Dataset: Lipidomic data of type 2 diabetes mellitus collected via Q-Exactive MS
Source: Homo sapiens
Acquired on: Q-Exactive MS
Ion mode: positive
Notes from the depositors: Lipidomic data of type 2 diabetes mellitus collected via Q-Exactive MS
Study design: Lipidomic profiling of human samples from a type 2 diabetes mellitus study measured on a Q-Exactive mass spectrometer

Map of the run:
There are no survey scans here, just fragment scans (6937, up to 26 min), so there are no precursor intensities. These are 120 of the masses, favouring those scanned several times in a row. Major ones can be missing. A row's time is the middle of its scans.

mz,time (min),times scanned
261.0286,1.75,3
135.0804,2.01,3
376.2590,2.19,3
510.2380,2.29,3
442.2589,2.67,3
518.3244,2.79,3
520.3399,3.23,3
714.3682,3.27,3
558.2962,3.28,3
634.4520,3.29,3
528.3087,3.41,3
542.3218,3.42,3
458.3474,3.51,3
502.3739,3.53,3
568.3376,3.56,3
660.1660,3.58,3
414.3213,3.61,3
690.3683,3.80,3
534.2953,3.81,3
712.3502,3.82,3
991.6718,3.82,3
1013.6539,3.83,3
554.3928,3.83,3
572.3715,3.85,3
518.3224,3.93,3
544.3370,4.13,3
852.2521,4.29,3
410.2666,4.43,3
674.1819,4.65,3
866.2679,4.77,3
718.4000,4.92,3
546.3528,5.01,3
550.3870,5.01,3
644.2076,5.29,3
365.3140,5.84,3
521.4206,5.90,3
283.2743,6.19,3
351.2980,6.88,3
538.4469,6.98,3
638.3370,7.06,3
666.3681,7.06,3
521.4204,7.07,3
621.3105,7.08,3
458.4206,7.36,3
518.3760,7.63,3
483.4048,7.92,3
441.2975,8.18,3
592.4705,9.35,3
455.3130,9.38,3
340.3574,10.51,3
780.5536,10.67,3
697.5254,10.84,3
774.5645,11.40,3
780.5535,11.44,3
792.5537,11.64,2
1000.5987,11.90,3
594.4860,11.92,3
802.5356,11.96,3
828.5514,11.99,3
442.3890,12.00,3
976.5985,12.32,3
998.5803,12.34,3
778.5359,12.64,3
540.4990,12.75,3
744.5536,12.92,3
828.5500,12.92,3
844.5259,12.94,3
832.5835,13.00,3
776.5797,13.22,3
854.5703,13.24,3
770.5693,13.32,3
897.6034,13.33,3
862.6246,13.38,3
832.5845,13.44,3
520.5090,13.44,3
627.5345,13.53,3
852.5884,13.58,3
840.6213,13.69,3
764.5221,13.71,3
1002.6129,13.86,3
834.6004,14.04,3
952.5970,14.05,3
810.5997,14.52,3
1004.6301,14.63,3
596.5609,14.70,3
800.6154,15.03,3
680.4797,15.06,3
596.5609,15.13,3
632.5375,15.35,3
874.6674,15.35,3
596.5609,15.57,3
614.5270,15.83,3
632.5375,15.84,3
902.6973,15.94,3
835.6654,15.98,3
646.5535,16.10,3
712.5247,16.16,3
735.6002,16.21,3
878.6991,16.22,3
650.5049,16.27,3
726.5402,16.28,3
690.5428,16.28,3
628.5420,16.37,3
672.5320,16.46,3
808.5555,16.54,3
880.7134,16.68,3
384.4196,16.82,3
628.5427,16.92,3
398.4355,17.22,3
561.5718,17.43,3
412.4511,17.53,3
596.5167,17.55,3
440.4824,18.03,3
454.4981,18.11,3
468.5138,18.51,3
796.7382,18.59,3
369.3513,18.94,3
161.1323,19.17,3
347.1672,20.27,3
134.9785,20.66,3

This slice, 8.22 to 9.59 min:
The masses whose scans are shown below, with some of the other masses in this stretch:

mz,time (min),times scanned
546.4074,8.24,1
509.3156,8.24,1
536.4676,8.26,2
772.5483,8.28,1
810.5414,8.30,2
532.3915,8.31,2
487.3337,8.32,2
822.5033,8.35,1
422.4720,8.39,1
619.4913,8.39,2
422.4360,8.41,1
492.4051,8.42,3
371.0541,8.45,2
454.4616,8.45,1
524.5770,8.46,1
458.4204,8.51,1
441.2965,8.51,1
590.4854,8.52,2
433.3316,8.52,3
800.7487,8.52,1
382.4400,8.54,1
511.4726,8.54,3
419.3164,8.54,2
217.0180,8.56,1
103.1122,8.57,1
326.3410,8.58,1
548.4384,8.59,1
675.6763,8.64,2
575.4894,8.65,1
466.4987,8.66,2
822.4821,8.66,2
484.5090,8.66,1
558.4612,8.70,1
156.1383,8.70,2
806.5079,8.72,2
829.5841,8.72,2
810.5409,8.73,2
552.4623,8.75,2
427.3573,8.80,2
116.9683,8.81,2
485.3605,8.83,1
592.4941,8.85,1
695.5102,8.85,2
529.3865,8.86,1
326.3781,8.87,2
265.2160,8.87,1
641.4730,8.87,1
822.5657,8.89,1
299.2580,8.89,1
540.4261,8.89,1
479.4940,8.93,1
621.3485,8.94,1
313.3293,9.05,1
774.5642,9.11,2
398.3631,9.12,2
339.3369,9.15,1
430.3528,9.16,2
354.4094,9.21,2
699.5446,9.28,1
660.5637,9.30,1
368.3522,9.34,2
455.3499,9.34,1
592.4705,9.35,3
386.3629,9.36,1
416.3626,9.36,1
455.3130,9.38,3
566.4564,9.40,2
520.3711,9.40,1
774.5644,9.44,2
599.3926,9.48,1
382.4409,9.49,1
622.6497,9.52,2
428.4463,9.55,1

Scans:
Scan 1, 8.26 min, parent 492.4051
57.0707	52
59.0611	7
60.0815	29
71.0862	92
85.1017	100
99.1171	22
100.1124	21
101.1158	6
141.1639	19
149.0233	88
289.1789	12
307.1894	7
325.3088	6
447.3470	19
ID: Ion formula probably C30H54NO4+. Class: Benzene and substituted derivatives.
Peaks:
  m/z 57.0707 C4H9+
  m/z 71.0862 C5H11+
  m/z 85.1017 C6H13+
  m/z 99.1171 C7H15+
  m/z 141.1639 C10H21+
  m/z 149.0233 C8H5O3+
  m/z 447.3470 C28H47O4+ (C2H7N lost)

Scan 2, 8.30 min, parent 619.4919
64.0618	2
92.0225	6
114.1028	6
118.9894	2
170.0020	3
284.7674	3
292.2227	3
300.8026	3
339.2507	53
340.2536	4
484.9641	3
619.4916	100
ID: Ion formula probably C36H68NaO6+. This scan alone may not settle the call.
Peaks:
  m/z 339.2507 C18H36NaO4+
  m/z 619.4916 C36H68NaO6+ precursor

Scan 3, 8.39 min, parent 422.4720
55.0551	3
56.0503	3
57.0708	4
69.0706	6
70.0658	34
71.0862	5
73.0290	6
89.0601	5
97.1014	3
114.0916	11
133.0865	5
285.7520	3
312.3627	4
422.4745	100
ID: Ion formula probably C29H60N+.
Peaks:
  m/z 55.0551 C4H7+
  m/z 56.0503 C3H6N+
  m/z 57.0708 C4H9+
  m/z 69.0706 C5H9+
  m/z 70.0658 C4H8N+
  m/z 71.0862 C5H11+
  m/z 97.1014 C7H13+
  m/z 312.3627 C21H46N+
  m/z 422.4745 C29H60N+ precursor
Candidates for C29H59N [M+H]+, with the chance of each:
  CCCCCCCCC1CC1CCCCCCCC(CCCCCCCC)N(C)C, p=19%
  not listed, p=81%

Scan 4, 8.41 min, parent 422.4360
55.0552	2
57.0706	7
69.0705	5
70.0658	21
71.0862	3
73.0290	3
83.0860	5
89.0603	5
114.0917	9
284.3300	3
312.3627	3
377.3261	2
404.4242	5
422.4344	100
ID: Tentative formulas, best first: C28H56NO+, score 0.94. If right, neutral C28H55NO, [M+H]+. Assuming C28H56NO+: fragments: 312.3627 C21H46N+, 114.0917 C6H12NO+, 83.0860 C6H11+, 71.0862 C5H11+, 70.0658 C4H8N+, 69.0705 C5H9+, 57.0706 C4H9+, 55.0552 C4H7+.

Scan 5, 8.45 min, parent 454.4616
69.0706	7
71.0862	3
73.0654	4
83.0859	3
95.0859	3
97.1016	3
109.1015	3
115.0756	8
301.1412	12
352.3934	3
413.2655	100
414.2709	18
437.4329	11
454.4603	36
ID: Small ions: 115.0756 C6H11O2+, 69.0706 C5H9+.

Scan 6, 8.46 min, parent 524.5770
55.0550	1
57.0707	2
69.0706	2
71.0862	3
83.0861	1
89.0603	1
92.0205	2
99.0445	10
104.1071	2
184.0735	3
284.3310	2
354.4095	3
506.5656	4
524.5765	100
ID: Small ions: 104.1071 C5H14NO+, 99.0445 C5H7O2+, 89.0603 C4H9O2+, 83.0861 C6H11+, 71.0862 C5H11+, 69.0706 C5H9+.

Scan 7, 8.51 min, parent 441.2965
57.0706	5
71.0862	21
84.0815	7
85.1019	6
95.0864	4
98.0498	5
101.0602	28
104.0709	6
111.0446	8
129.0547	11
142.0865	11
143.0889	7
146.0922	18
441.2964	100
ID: Small ions: 142.0865 C7H12NO2+, 129.0547 C6H9O3+, 111.0446 C6H7O2+, 104.0709 C4H10NO2+, 101.0602 C5H9O2+, 85.1019 C6H13+, 84.0815 C5H10N+, 71.0862 C5H11+.

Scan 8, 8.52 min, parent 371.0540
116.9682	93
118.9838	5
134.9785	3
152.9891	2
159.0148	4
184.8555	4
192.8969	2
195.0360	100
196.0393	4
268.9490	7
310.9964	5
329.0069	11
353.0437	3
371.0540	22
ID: Likely metal adduct ion.

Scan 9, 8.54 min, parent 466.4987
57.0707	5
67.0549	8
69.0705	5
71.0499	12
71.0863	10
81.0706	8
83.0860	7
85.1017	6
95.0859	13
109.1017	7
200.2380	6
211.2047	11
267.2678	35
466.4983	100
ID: Likely formula C31H64NO ([M]+, ion C31H64NO+).
Peaks:
  m/z 57.0707 C4H9+
  m/z 67.0549 C5H7+
  m/z 69.0705 C5H9+
  m/z 71.0499 C4H7O+
  m/z 71.0863 C5H11+
  m/z 81.0706 C6H9+
  m/z 83.0860 C6H11+
  m/z 85.1017 C6H13+
  m/z 95.0859 C7H11+
  m/z 109.1017 C8H13+
  m/z 200.2380 C13H30N+
  m/z 466.4983 C31H64NO+ precursor
Candidates for C31H64NO [M]+, with the chance of each:
  CCCCCCCCCCCCCC(=O)CCCC[N+](C)(C)CCCCCCCCCCC (in silico), p=17%
  not listed, p=83%

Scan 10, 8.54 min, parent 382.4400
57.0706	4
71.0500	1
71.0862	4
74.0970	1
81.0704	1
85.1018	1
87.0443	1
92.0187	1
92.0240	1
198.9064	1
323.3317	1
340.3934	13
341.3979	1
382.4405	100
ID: Ion formula probably C26H56N+.

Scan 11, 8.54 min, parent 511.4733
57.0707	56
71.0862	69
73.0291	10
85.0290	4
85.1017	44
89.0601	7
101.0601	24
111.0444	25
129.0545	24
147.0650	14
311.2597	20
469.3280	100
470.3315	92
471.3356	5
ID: Composition C32H63O4+; not identified further. Class: Fatty Acyls.
Peaks:
  m/z 57.0707 C4H9+
  m/z 71.0862 C5H11+
  m/z 73.0291 C3H5O2+
  m/z 85.0290 C4H5O2+
  m/z 85.1017 C6H13+
  m/z 101.0601 C5H9O2+
  m/z 111.0444 C6H7O2+
  m/z 129.0545 C6H9O3+
  m/z 147.0650 C6H11O4+
  m/z 311.2597 C19H35O3+

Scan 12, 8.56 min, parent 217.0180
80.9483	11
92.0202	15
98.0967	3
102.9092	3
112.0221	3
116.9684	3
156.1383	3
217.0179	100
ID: Likely inorganic or metal-containing ion. This scan alone may not settle the call.

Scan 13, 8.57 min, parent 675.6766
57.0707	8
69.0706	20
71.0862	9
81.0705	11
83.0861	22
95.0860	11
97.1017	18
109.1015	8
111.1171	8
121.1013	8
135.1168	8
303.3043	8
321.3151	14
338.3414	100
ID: Composition C44H87N2O2+; not identified further.

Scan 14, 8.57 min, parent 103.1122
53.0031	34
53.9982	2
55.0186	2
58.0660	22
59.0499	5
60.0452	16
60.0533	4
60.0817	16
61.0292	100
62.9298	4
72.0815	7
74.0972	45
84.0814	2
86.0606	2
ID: Small ions: 74.0972 C4H12N+, 72.0815 C4H10N+.

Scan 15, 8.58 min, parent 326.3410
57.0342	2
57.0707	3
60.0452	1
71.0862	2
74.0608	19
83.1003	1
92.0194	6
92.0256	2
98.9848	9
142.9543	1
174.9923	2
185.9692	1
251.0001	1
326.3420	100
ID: Likely formula C21H43NO ([M+H]+, ion C21H44NO+).
Peaks:
  m/z 57.0342 C3H5O+
  m/z 57.0707 C4H9+
  m/z 60.0452 C2H6NO+
  m/z 71.0862 C5H11+
  m/z 74.0608 C3H8NO+
  m/z 326.3420 C21H44NO+ precursor
Candidates for C21H43NO [M+H]+, with the chance of each:
  N-methyl-N-octadecylacetamide, CCCCCCCCCCCCCCCCCCN(C)C(C)=O, p=6%
  N-nonadecylacetamide, CCCCCCCCCCCCCCCCCCCNC(C)=O, p=5%
  not listed, p=89%

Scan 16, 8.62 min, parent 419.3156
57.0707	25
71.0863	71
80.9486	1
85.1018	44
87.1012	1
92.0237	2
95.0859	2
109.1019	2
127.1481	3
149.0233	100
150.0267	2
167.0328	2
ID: Likely formula C26H42O4 ([M+H]+, ion C26H43O4+).
Peaks:
  m/z 57.0707 C4H9+
  m/z 71.0863 C5H11+
  m/z 85.1018 C6H13+
  m/z 149.0233 C8H5O3+

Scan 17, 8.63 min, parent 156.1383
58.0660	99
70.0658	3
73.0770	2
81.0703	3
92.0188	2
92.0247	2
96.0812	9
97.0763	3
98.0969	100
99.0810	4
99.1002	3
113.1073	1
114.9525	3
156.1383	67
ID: Tentatively Triacetonamine, CC1(C)CC(=O)CC(C)(C)N1 (C9H17NO, [M+H]+).
Peaks:
  m/z 58.0660 C3H8N+ (C6H10O lost)
  m/z 96.0812 C6H10N+ (C3H8O lost)
  m/z 98.0969 C6H12N+ (C3H6O lost)
  m/z 99.0810 C6H11O+ (C3H7N lost)
  m/z 156.1383 C9H18NO+ precursor
Candidates for C9H17NO [M+H]+, with the chance of each:
  Triacetonamine, CC1(C)CC(=O)CC(C)(C)N1, p=66%
  not listed, p=34%

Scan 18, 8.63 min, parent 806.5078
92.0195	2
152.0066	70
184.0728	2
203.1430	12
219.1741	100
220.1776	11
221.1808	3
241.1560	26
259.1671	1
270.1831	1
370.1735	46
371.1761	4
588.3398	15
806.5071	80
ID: Tentatively Irganox 3114, CC(C)(C)c1cc(Cn2c(=O)n(Cc3cc(C(C)(C)C)c(O)c(C(C)(C)C)c3)c(=O)n(Cc3cc(C(C)(C)C)c(O)c(C(C)(C)C)c3)c2=O)cc(C(C)(C)C)c1O (C48H69N3O6, [M+Na]+). Class: Benzene and substituted derivatives.
Peaks:
  m/z 152.0066 C3H3N3NaO3+
  m/z 203.1430 C14H19O+
  m/z 219.1741 C15H23O+
  m/z 241.1560 C12H21N2O3+
  m/z 370.1735 C29H22+•
  m/z 806.5071 C48H69N3NaO6+ precursor
Candidates for C48H69N3O6 [M+Na]+, with the chance of each:
  Irganox 3114, CC(C)(C)c1cc(Cn2c(=O)n(Cc3cc(C(C)(C)C)c(O)c(C(C)(C)C)c3)c(=O)n(Cc3cc(C(C)(C)C)c(O)c(C(C)(C)C)c3)c2=O)cc(C(C)(C)C)c1O, p=69%
  not listed, p=31%

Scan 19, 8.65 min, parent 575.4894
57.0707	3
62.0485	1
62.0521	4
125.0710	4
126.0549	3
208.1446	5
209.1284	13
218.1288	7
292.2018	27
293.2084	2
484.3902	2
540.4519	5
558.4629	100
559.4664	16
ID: Likely formula C34H59N3O3 ([M+NH4]+, ion C34H63N4O3+).
Peaks:
  m/z 208.1446 C11H18N3O+
  m/z 209.1284 C11H17N2O2+
  m/z 218.1288 C12H16N3O+
  m/z 558.4629 C34H60N3O3+ (NH3 lost)
Candidates for C34H59N3O3 [M+NH4]+, with the chance of each:
  CCCCCCCCCCCCCCCCCC(=O)Nc1cc(NC(=O)C(C)(C)C)cc(NC(=O)C(C)(C)C)c1 (in silico), p=17%
  not listed, p=83%

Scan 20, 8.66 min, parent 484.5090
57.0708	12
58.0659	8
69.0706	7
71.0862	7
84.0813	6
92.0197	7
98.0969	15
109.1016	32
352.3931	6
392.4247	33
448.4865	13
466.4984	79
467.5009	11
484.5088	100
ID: Likely formula C31H65NO2 ([M+H]+, ion C31H66NO2+).
Peaks:
  m/z 57.0708 C4H9+
  m/z 58.0659 C3H8N+
  m/z 69.0706 C5H9+
  m/z 71.0862 C5H11+
  m/z 84.0813 C5H10N+
  m/z 98.0969 C6H12N+
  m/z 109.1016 C8H13+
  m/z 466.4984 C31H64NO+ (H2O lost)
  m/z 484.5088 C31H66NO2+ precursor

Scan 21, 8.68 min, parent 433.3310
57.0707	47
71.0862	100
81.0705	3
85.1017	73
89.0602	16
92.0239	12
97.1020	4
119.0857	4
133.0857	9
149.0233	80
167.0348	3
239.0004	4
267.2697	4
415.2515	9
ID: Likely formula C27H44O4 ([M+H]+, ion C27H45O4+). Class: Benzene and substituted derivatives.
Peaks:
  m/z 57.0707 C4H9+
  m/z 71.0862 C5H11+
  m/z 85.1017 C6H13+
  m/z 149.0233 C8H5O3+
  m/z 267.2697 C18H35O+
Candidates for C27H44O4 [M+H]+, with the chance of each:
  CC(C)CCCCCCCOC(=O)c1ccccc1C(=O)OCCCCCCC(C)C, p=14%
  2-O-decyl 1-O-nonyl benzene-1,2-dicarboxylate, CCCCCCCCCCOC(=O)c1ccccc1C(=O)OCCCCCCCCC, p=9%
  not listed, p=77%

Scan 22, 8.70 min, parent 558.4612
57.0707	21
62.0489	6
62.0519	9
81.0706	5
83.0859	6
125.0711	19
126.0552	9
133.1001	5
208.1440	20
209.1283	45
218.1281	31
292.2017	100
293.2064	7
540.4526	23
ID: Appears at about the same time as scan 19, and the two masses fit one molecule, C34H59N3O3, as [M+NH4]+ there and [M+H]+ here. From this scan alone: Neutral losses: H2O to 540.4526. Small ions: 126.0552 C6H8NO2+, 125.0711 C6H9N2O+, 83.0859 C6H11+.

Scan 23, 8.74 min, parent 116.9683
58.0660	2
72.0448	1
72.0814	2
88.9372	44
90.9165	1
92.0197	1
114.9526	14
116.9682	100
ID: Likely inorganic or metal-containing ion.

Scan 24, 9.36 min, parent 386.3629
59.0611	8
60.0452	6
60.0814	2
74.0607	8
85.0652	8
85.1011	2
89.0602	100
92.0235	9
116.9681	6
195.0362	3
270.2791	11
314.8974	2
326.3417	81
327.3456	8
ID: Composition C23H48NO3+; not identified further.
Peaks:
  m/z 60.0452 C2H6NO+
  m/z 74.0607 C3H8NO+
  m/z 85.0652 C5H9O+
  m/z 270.2791 C17H36NO+
  m/z 326.3417 C21H44NO+ (C2H4O2 lost)

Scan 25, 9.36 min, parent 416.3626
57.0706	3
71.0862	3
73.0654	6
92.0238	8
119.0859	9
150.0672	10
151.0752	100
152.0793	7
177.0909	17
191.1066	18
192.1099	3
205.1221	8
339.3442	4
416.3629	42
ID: Small ions: 119.0859 C9H11+, 73.0654 C4H9O+.

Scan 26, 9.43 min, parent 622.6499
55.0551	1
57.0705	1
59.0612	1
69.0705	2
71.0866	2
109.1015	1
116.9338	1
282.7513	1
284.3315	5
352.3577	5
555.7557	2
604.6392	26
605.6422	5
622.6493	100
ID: Composition C41H84NO2+; not identified further. Class: Fatty Acyls.
Peaks:
  m/z 55.0551 C4H7+
  m/z 57.0705 C4H9+
  m/z 69.0705 C5H9+
  m/z 71.0866 C5H11+
  m/z 109.1015 C8H13+
  m/z 284.3315 C19H42N+
  m/z 352.3577 C23H46NO+
  m/z 604.6392 C41H82NO+ (H2O lost)
  m/z 622.6493 C41H84NO2+ precursor

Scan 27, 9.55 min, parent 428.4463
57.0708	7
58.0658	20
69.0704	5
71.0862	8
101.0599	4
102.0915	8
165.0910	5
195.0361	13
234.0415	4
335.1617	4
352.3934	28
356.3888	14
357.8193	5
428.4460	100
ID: Ion formula probably C27H58NO2+.

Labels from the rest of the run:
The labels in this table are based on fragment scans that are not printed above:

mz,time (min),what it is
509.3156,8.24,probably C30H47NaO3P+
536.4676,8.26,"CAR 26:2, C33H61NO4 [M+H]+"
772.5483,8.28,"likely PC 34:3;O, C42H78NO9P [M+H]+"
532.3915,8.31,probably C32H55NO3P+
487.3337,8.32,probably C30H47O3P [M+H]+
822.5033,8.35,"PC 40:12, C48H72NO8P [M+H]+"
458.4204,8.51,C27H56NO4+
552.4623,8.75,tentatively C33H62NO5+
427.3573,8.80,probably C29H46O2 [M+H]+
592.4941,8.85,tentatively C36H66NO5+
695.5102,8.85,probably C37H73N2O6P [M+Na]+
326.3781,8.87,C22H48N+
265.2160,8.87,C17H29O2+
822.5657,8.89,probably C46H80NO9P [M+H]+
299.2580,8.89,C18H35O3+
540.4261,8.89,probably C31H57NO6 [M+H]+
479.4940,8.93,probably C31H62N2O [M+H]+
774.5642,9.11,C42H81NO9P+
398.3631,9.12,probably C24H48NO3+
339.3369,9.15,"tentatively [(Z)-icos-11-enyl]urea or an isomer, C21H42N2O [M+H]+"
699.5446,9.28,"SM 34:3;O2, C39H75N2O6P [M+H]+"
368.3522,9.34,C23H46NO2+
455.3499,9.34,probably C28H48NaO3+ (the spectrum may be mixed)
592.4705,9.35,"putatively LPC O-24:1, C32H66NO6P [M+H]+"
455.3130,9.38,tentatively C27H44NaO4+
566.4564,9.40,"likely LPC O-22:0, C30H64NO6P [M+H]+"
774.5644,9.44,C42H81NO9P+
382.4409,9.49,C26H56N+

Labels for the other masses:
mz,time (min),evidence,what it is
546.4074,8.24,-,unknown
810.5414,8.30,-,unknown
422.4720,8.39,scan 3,tentatively C29H60N+
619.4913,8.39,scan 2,tentatively C36H68NaO6+
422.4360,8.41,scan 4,unknown
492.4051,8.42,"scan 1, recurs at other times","tentatively C30H54NO4+ (perhaps background, or a peak's tail)"
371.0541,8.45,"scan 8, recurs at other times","probably a metal adduct ion (perhaps background, or a peak's tail)"
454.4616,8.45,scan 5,unknown
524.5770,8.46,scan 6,unknown
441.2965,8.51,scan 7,unknown
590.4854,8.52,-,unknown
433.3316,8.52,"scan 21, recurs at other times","probably C27H44O4 [M+H]+ (perhaps background, or a peak's tail)"
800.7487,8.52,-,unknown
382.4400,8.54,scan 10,tentatively C26H56N+
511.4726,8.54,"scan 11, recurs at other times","C32H63O4+ (perhaps background, or a peak's tail)"
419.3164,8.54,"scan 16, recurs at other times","probably C26H42O4 [M+H]+ (perhaps background, or a peak's tail)"
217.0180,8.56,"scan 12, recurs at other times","probably an inorganic or metal-containing ion (perhaps background, or a peak's tail)"
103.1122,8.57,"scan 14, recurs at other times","unknown (perhaps background, or a peak's tail)"
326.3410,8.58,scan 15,probably C21H43NO [M+H]+
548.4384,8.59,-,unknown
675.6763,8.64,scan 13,probably C44H87N2O2+
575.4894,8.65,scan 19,probably C34H59N3O3 [M+NH4]+
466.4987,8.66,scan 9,probably C31H64NO [M]+
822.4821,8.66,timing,"probably [M+K]+ of the molecule that gives 806.5079 (tentatively Irganox 3114), usually a lab contaminant"
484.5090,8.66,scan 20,probably C31H65NO2 [M+H]+
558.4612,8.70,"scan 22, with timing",probably [M+H]+ of the molecule that gives 575.4894 (C34H59N3O3)
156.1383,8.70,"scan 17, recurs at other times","tentatively Triacetonamine, C9H17NO [M+H]+, usually a lab contaminant (perhaps background, or a peak's tail)"
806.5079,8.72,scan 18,"tentatively Irganox 3114, C48H69N3O6 [M+Na]+, usually a lab contaminant"
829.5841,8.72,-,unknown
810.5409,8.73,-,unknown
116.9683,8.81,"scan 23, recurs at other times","probably an inorganic or metal-containing ion (perhaps background, or a peak's tail)"
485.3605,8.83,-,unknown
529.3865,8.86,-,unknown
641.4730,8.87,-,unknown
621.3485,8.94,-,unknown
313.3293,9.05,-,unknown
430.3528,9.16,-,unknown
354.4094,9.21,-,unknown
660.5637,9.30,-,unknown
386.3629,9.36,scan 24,C23H48NO3+
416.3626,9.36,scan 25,unknown
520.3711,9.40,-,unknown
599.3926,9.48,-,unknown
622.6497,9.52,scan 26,C41H84NO2+
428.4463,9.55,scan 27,tentatively C27H58NO2+

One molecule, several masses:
- At 8.65 min, 2 masses probably come from one molecule, C34H59N3O3: 575.4894 [M+NH4]+ and 558.4612 [M+H]+.
- At 8.72 min, 2 masses probably come from one molecule, tentatively Irganox 3114 (C48H69N3O6), usually a lab contaminant: 806.5079 [M+Na]+ and 822.4821 [M+K]+.